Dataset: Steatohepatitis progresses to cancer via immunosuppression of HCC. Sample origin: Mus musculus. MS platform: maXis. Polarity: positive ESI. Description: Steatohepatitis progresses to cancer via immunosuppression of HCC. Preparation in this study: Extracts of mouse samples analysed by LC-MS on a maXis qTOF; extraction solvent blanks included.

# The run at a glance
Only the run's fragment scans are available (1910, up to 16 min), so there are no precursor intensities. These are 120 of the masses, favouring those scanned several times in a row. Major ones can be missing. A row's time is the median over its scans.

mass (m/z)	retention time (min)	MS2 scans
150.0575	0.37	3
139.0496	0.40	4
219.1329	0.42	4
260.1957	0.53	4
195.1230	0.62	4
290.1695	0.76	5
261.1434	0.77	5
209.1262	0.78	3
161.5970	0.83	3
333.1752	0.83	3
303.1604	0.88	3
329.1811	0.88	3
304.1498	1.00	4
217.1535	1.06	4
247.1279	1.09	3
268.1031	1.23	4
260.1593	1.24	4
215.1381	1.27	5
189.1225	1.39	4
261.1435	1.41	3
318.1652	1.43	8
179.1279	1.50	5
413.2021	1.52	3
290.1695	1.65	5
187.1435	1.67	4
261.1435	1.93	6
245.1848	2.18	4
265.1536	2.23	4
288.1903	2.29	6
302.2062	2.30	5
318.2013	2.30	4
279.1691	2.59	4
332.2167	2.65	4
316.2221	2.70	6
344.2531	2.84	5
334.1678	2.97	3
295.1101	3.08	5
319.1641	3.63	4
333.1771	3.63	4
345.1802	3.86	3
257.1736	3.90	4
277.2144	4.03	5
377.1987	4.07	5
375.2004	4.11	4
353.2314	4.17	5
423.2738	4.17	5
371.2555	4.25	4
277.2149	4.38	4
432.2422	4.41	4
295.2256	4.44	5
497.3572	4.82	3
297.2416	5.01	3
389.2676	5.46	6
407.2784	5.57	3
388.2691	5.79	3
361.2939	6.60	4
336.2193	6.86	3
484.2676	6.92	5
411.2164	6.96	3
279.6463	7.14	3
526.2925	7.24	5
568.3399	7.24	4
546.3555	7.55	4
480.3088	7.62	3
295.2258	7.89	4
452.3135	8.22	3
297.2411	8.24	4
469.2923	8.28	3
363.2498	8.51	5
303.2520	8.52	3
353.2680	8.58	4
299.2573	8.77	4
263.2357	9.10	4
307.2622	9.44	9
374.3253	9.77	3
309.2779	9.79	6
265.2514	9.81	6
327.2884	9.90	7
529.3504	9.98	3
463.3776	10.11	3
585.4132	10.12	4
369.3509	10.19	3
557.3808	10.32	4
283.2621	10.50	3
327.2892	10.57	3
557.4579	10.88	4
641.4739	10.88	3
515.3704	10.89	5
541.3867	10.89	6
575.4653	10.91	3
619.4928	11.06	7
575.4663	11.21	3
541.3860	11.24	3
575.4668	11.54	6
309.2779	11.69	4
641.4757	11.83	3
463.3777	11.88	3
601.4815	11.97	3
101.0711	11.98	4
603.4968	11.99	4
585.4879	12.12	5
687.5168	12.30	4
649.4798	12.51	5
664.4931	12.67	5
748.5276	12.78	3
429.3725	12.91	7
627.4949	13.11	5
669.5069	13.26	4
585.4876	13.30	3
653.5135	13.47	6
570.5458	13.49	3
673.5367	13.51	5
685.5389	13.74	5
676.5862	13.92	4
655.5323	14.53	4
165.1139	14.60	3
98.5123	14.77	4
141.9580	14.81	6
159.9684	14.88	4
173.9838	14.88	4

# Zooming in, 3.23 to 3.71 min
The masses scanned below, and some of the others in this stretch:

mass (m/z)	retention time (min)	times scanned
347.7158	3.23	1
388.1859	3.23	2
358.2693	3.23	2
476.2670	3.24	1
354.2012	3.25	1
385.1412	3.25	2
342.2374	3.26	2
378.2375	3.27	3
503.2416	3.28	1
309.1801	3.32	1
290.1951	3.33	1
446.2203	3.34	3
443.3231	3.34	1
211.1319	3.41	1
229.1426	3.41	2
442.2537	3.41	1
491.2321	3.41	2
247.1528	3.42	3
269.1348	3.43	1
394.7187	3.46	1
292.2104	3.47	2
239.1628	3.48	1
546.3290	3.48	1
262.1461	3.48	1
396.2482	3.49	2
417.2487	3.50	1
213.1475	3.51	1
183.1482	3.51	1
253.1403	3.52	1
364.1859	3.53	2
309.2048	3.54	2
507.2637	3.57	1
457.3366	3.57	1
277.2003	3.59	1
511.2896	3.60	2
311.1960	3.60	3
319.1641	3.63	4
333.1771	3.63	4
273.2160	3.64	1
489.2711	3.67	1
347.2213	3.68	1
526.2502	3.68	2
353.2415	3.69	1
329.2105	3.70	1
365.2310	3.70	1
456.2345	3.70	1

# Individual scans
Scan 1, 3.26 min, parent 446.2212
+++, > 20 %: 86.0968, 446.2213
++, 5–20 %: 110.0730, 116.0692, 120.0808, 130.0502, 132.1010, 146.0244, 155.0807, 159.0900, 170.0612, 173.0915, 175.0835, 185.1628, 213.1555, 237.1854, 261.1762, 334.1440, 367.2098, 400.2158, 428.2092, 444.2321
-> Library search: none. No confident formula. Precursor loses H2O to 428.2092, CH2O2 to 400.2158. By mass alone: 130.0502 C5H8NO3+, 120.0808 C8H10N+, 116.0692 C5H10NO2+, 86.0968 C5H12N+. Commonly read as 120.0808 (phenylalanine immonium), 86.0968 (leucine or isoleucine immonium), though other structures fit.

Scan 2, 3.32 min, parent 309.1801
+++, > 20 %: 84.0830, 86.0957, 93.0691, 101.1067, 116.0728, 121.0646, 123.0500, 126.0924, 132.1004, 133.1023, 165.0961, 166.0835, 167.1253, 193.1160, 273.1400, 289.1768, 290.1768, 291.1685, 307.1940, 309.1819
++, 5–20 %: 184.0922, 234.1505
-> Ion C16H25N2O4+, likely [M+H]+ of C16H24N2O4; structure open.

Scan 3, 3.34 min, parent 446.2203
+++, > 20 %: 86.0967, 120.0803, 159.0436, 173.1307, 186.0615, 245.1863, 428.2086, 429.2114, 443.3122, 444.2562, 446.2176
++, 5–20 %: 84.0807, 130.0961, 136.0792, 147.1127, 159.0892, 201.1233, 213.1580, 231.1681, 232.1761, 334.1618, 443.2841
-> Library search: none. Tentative formulas, best first: C16H33N5NaO8+, score 0.15; C22H32N5O3S+, score 0.09. Precursor loses H2O to 428.2086. By mass alone: 130.0961 C5H12N3O+, 120.0803 C8H10N+, 86.0967 C5H12N+, 84.0807 C5H10N+. Commonly read as 120.0803 (phenylalanine immonium), 86.0967 (leucine or isoleucine immonium), 84.0807 (lysine or pipecolate immonium), though other structures fit.

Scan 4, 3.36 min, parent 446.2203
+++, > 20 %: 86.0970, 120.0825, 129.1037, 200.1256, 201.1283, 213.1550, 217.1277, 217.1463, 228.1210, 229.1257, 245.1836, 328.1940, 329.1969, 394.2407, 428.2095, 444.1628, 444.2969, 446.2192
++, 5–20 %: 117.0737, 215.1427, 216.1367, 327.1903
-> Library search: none. No confident formula. Precursor loses H2O to 428.2095. By mass alone: 86.0970 C5H12N+. Commonly read as 86.0970 (leucine or isoleucine immonium), though other structures fit.

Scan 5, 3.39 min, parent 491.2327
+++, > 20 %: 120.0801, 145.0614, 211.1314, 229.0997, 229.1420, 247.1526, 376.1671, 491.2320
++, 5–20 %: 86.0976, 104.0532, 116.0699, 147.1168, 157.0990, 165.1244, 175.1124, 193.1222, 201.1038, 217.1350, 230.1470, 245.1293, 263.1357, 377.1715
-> Ion C24H35N4O5S+, likely [M+H]+ of C24H34N4O5S; structure open. This scan alone may not settle the call.
Chance of each structure for C24H34N4O5S [M+H]+:
- CSCCC(N)C(=O)N1CCCC1C(=O)NC(Cc1ccccc1)C(=O)N1CCCC1C(=O)O (in silico), p=12%
- something else, p=88%
Peak formulas, by exact mass:
- 491.2320 = precursor
- 263.1357 = C9H19N4O5+
- 229.1420 = C12H21O4+
- 217.1350 = C10H21N2OS+
- 211.1314 = C12H19O3+
- 201.1038 = C9H17N2OS+
- 193.1222 = C12H17O2+
- 175.1124 = C12H15O+
- 165.1244 = C9H15N3+•
- 147.1168 = C11H15+
- 145.0614 = C5H9N2O3+
- 120.0801 = C8H10N+
- 116.0699 = C5H10NO2+
- 104.0532 = C4H10NS+

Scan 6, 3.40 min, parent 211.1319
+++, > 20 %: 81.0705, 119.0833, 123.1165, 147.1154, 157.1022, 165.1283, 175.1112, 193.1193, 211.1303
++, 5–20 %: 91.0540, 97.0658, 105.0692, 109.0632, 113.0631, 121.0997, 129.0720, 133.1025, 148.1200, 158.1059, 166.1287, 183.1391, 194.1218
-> Ion formula C12H19O3+; adduct and structure open. This scan alone may not settle the call.

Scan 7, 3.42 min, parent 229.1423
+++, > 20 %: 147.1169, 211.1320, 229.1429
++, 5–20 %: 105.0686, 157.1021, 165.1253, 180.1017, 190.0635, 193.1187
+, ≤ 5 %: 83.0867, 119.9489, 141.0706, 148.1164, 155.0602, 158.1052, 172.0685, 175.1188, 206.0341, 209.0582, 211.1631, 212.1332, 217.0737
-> Ion C12H21O4+, likely [M+H]+ of C12H20O4; structure open.

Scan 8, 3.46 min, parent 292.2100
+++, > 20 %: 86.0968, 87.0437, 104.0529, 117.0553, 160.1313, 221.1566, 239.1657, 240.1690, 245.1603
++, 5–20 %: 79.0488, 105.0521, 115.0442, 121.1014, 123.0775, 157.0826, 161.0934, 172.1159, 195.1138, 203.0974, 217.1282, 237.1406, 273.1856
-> Ion formula C14H30NO5+; adduct and structure open. This scan alone may not settle the call.

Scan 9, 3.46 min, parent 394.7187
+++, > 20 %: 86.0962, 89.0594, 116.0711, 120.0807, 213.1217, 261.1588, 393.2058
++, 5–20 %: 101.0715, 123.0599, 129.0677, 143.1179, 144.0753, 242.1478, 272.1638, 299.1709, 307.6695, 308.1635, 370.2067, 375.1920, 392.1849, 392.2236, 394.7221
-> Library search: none. No confident formula. By mass alone: 144.0753 C5H10N3O2+, 120.0807 C8H10N+, 116.0711 C5H10NO2+, 101.0715 C4H9N2O+, 89.0594 C4H9O2+, 86.0962 C5H12N+. Commonly read as 120.0807 (phenylalanine immonium), 89.0594 (polyethylene glycol unit), 86.0962 (leucine or isoleucine immonium), though other structures fit.

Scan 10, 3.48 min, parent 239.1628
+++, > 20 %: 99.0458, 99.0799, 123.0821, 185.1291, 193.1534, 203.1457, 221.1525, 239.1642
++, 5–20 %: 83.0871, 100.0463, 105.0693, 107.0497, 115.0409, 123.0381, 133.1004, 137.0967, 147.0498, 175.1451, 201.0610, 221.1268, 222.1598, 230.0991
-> Ion formula C14H23O3+; adduct and structure open.

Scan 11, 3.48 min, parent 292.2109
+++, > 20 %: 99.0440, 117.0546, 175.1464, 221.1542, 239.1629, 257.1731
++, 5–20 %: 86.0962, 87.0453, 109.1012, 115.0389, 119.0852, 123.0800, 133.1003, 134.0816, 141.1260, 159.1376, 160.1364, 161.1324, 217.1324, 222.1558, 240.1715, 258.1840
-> Best ion formula, uncertain: C14H30NO5+.
Peak formulas, by exact mass:
- 257.1731 = C14H25O4+ (H2O + NH3 lost)
- 239.1629 = C14H23O3+ (2 H2O + NH3 lost)
- 221.1542 = C14H21O2+
- 175.1464 = C13H19+
- 161.1324 = C12H17+
- 159.1376 = C9H19O2+
- 141.1260 = C9H17O+
- 134.0816 = C5H12NO3+
- 133.1003 = C10H13+
- 123.0800 = C8H11O+
- 119.0852 = C9H11+
- 117.0546 = C5H9O3+
- 115.0389 = C5H7O3+
- 109.1012 = C8H13+
- 99.0440 = C5H7O2+
- 86.0962 = C5H12N+

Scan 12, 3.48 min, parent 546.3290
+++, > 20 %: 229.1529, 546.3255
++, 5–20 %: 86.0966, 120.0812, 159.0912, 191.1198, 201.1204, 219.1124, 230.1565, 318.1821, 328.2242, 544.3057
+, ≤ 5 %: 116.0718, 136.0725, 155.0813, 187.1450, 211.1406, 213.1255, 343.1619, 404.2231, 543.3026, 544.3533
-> Ion C28H44N5O6+, likely [M+H]+ of C28H43N5O6; structure open.
Peak formulas, by exact mass:
- 546.3255 = precursor
- 219.1124 = C12H15N2O2+
- 159.0912 = C10H11N2+
- 120.0812 = C8H10N+
- 86.0966 = C5H12N+

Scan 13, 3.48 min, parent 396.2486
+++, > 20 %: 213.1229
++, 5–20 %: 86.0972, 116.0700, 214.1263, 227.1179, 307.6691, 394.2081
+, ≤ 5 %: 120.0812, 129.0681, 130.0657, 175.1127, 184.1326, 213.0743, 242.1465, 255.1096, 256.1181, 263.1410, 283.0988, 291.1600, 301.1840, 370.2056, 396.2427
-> Ion C20H34N3O5+, likely [M+H]+ of C20H33N3O5; structure open.
Chance of each structure for C20H33N3O5 [M+H]+:
- CCCC(=O)NC(C(=O)N1CCCC1C(=O)N1CCCC1C(=O)O)C(C)CC (in silico), p=13%
- something else, p=87%
Peak formulas, by exact mass:
- 213.1229 = C10H17N2O3+
- 120.0812 = C8H10N+
- 116.0700 = C5H10NO2+
- 86.0972 = C5H12N+

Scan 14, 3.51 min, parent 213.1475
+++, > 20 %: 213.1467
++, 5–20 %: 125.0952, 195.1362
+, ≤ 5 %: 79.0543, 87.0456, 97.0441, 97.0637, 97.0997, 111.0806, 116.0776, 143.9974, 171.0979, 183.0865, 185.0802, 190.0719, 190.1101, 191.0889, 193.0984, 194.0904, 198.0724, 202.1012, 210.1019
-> Ion formula C12H21O3+; adduct and structure open.

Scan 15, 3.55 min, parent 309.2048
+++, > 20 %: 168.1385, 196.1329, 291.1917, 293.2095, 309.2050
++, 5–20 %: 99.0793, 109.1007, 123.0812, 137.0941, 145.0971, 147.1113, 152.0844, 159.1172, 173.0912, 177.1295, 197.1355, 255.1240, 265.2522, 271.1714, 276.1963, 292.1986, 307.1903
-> Best ion formula, uncertain: C18H29O4+.

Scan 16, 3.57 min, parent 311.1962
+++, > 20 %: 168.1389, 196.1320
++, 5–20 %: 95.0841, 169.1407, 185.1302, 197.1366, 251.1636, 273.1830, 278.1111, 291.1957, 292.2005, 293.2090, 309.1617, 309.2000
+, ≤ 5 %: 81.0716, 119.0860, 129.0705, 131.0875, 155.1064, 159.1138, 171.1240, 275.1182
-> Best ion formula, uncertain: C16H27N2O4+.
Peak formulas, by exact mass:
- 251.1636 = C15H23O3+ (CH4N2O lost)
- 196.1320 = C11H18NO2+
- 168.1389 = C10H18NO+
- 155.1064 = C9H15O2+
- 129.0705 = C10H9+
- 119.0860 = C9H11+
- 95.0841 = C7H11+

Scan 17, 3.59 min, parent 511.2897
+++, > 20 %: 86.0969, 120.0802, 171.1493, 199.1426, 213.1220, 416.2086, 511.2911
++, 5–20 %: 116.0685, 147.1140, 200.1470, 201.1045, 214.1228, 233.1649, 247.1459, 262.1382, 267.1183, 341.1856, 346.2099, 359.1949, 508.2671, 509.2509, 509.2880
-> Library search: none. No confident formula. By mass alone: 120.0802 C8H10N+, 86.0969 C5H12N+. Commonly read as 120.0802 (phenylalanine immonium), 86.0969 (leucine or isoleucine immonium), though other structures fit.

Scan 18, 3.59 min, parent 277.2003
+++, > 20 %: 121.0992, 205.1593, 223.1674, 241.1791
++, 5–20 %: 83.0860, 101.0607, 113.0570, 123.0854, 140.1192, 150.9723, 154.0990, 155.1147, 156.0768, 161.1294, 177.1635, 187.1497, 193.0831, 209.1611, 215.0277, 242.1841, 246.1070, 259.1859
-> Ion C14H29O5+, likely [M+H]+ of C14H28O5; structure open.
Peak formulas, by exact mass:
- 241.1791 = C14H25O3+ (2 H2O lost)
- 223.1674 = C14H23O2+ (3 H2O lost)
- 205.1593 = C14H21O+
- 177.1635 = C13H21+
- 83.0860 = C6H11+

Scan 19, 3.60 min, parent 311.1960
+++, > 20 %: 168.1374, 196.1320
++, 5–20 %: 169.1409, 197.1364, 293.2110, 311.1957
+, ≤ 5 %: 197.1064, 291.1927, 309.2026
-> Ion C16H27N2O4+, likely [M+H]+ of C16H26N2O4; structure open. Likely class: Carboxylic acids and derivatives.
Chance of each structure for C16H26N2O4 [M+H]+:
- CC(C)(C)CC(=O)N1CCCC1C(=O)N1CCC(C(=O)O)C1, p=13%
- CCCCCC(=O)N1CCCC1C(=O)N1CCCC1C(=O)O (in silico), p=6%
- something else, p=81%
Peak formulas, by exact mass:
- 311.1957 = precursor
- 196.1320 = C11H18NO2+
- 168.1374 = C10H18NO+

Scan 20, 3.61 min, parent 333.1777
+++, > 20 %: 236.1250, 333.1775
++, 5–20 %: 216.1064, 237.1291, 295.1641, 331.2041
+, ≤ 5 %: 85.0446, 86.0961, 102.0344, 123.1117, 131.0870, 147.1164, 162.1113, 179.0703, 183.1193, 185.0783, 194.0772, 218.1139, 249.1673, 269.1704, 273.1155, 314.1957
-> Elutes with scan 19, and the two masses fit one molecule, C16H26N2O4, as [M+H]+ there and [M+Na]+ here. The ion is then C16H26N2NaO4+.
Peak formulas, by exact mass:
- 333.1775 = precursor
- 236.1250 = C11H19NNaO3+ (C5H7NO lost)
- 218.1139 = C11H17NNaO2+
- 194.0772 = C8H13NNaO3+
- 185.0783 = C7H14NaO4+
- 179.0703 = C10H11O3+
- 162.1113 = C7H16NO3+
- 147.1164 = C11H15+
- 102.0344 = C7H4N+
- 86.0961 = C5H12N+

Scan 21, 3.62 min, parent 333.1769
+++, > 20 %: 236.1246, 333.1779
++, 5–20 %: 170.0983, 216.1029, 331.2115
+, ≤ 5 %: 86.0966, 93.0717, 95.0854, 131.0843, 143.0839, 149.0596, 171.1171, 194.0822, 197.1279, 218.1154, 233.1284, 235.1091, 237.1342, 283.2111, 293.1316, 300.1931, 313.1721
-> Elutes with scan 19, and together they fit one molecule, C16H26N2O4, as [M+H]+ there and [M+Na]+ here. That would make the ion C16H26N2NaO4+.
Peak formulas, by exact mass:
- 333.1779 = precursor
- 236.1246 = C11H19NNaO3+ (C5H7NO lost)
- 233.1284 = C13H17N2O2+
- 216.1029 = C13H14NO2+
- 197.1279 = C10H17N2O2+
- 171.1171 = C13H15+
- 149.0596 = C9H9O2+
- 131.0843 = C10H11+
- 95.0854 = C7H11+
- 86.0966 = C5H12N+

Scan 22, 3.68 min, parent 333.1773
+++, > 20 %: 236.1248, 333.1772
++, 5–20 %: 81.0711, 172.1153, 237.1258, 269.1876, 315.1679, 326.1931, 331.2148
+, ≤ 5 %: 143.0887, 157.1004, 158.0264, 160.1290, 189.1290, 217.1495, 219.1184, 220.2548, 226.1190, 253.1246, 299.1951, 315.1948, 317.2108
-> Comes out with scan 19, and together they fit one molecule, C16H26N2O4, as [M+H]+ there and [M+Na]+ here. That would make the ion C16H26N2NaO4+.

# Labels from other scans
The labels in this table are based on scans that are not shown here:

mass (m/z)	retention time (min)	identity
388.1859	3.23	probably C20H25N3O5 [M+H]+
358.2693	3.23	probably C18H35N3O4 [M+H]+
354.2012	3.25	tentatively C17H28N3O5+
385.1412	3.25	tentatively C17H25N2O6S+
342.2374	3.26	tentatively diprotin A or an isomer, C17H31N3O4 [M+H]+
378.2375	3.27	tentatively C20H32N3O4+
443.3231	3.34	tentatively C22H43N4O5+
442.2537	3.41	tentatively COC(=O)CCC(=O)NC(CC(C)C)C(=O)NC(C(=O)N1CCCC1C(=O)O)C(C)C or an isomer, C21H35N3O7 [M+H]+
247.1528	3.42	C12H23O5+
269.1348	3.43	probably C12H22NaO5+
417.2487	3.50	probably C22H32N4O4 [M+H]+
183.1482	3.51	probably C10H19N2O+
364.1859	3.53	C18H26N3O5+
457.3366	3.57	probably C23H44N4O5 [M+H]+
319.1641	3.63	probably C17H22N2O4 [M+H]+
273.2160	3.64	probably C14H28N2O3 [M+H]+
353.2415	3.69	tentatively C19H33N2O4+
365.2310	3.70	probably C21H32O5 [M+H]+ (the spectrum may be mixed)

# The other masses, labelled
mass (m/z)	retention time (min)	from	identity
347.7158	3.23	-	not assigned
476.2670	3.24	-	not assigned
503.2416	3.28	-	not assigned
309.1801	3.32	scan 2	probably C16H24N2O4 [M+H]+
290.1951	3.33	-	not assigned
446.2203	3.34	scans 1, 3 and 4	not assigned
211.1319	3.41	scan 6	probably C12H19O3+
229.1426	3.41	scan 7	probably C12H20O4 [M+H]+
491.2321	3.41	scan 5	probably C24H34N4O5S [M+H]+
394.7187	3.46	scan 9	not assigned
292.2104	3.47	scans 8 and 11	probably C14H30NO5+
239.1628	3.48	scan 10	probably C14H23O3+
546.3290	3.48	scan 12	probably C28H43N5O6 [M+H]+
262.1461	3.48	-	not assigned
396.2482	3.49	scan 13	probably C20H33N3O5 [M+H]+
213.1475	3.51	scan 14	probably C12H21O3+
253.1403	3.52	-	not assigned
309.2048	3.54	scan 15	tentatively C18H29O4+
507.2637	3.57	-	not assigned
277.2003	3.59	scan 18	probably C14H28O5 [M+H]+
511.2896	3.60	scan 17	not assigned
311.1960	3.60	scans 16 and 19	probably C16H26N2O4 [M+H]+
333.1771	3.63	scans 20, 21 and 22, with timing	probably [M+Na]+ of the molecule that gives 311.1960 (C16H26N2O4)
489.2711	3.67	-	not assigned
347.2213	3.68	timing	probably [M+H-H2O]+ of the molecule that gives 365.2310 (C21H32O5)
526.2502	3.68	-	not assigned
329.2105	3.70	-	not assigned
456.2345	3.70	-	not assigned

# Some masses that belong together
- At 3.60 min, 2 masses probably come from one molecule, C16H26N2O4: 311.1960 [M+H]+ and 333.1771 [M+Na]+.
- At 3.70 min, 2 masses probably come from one molecule, C21H32O5: 365.2310 [M+H]+ and 347.2213 [M+H-H2O]+.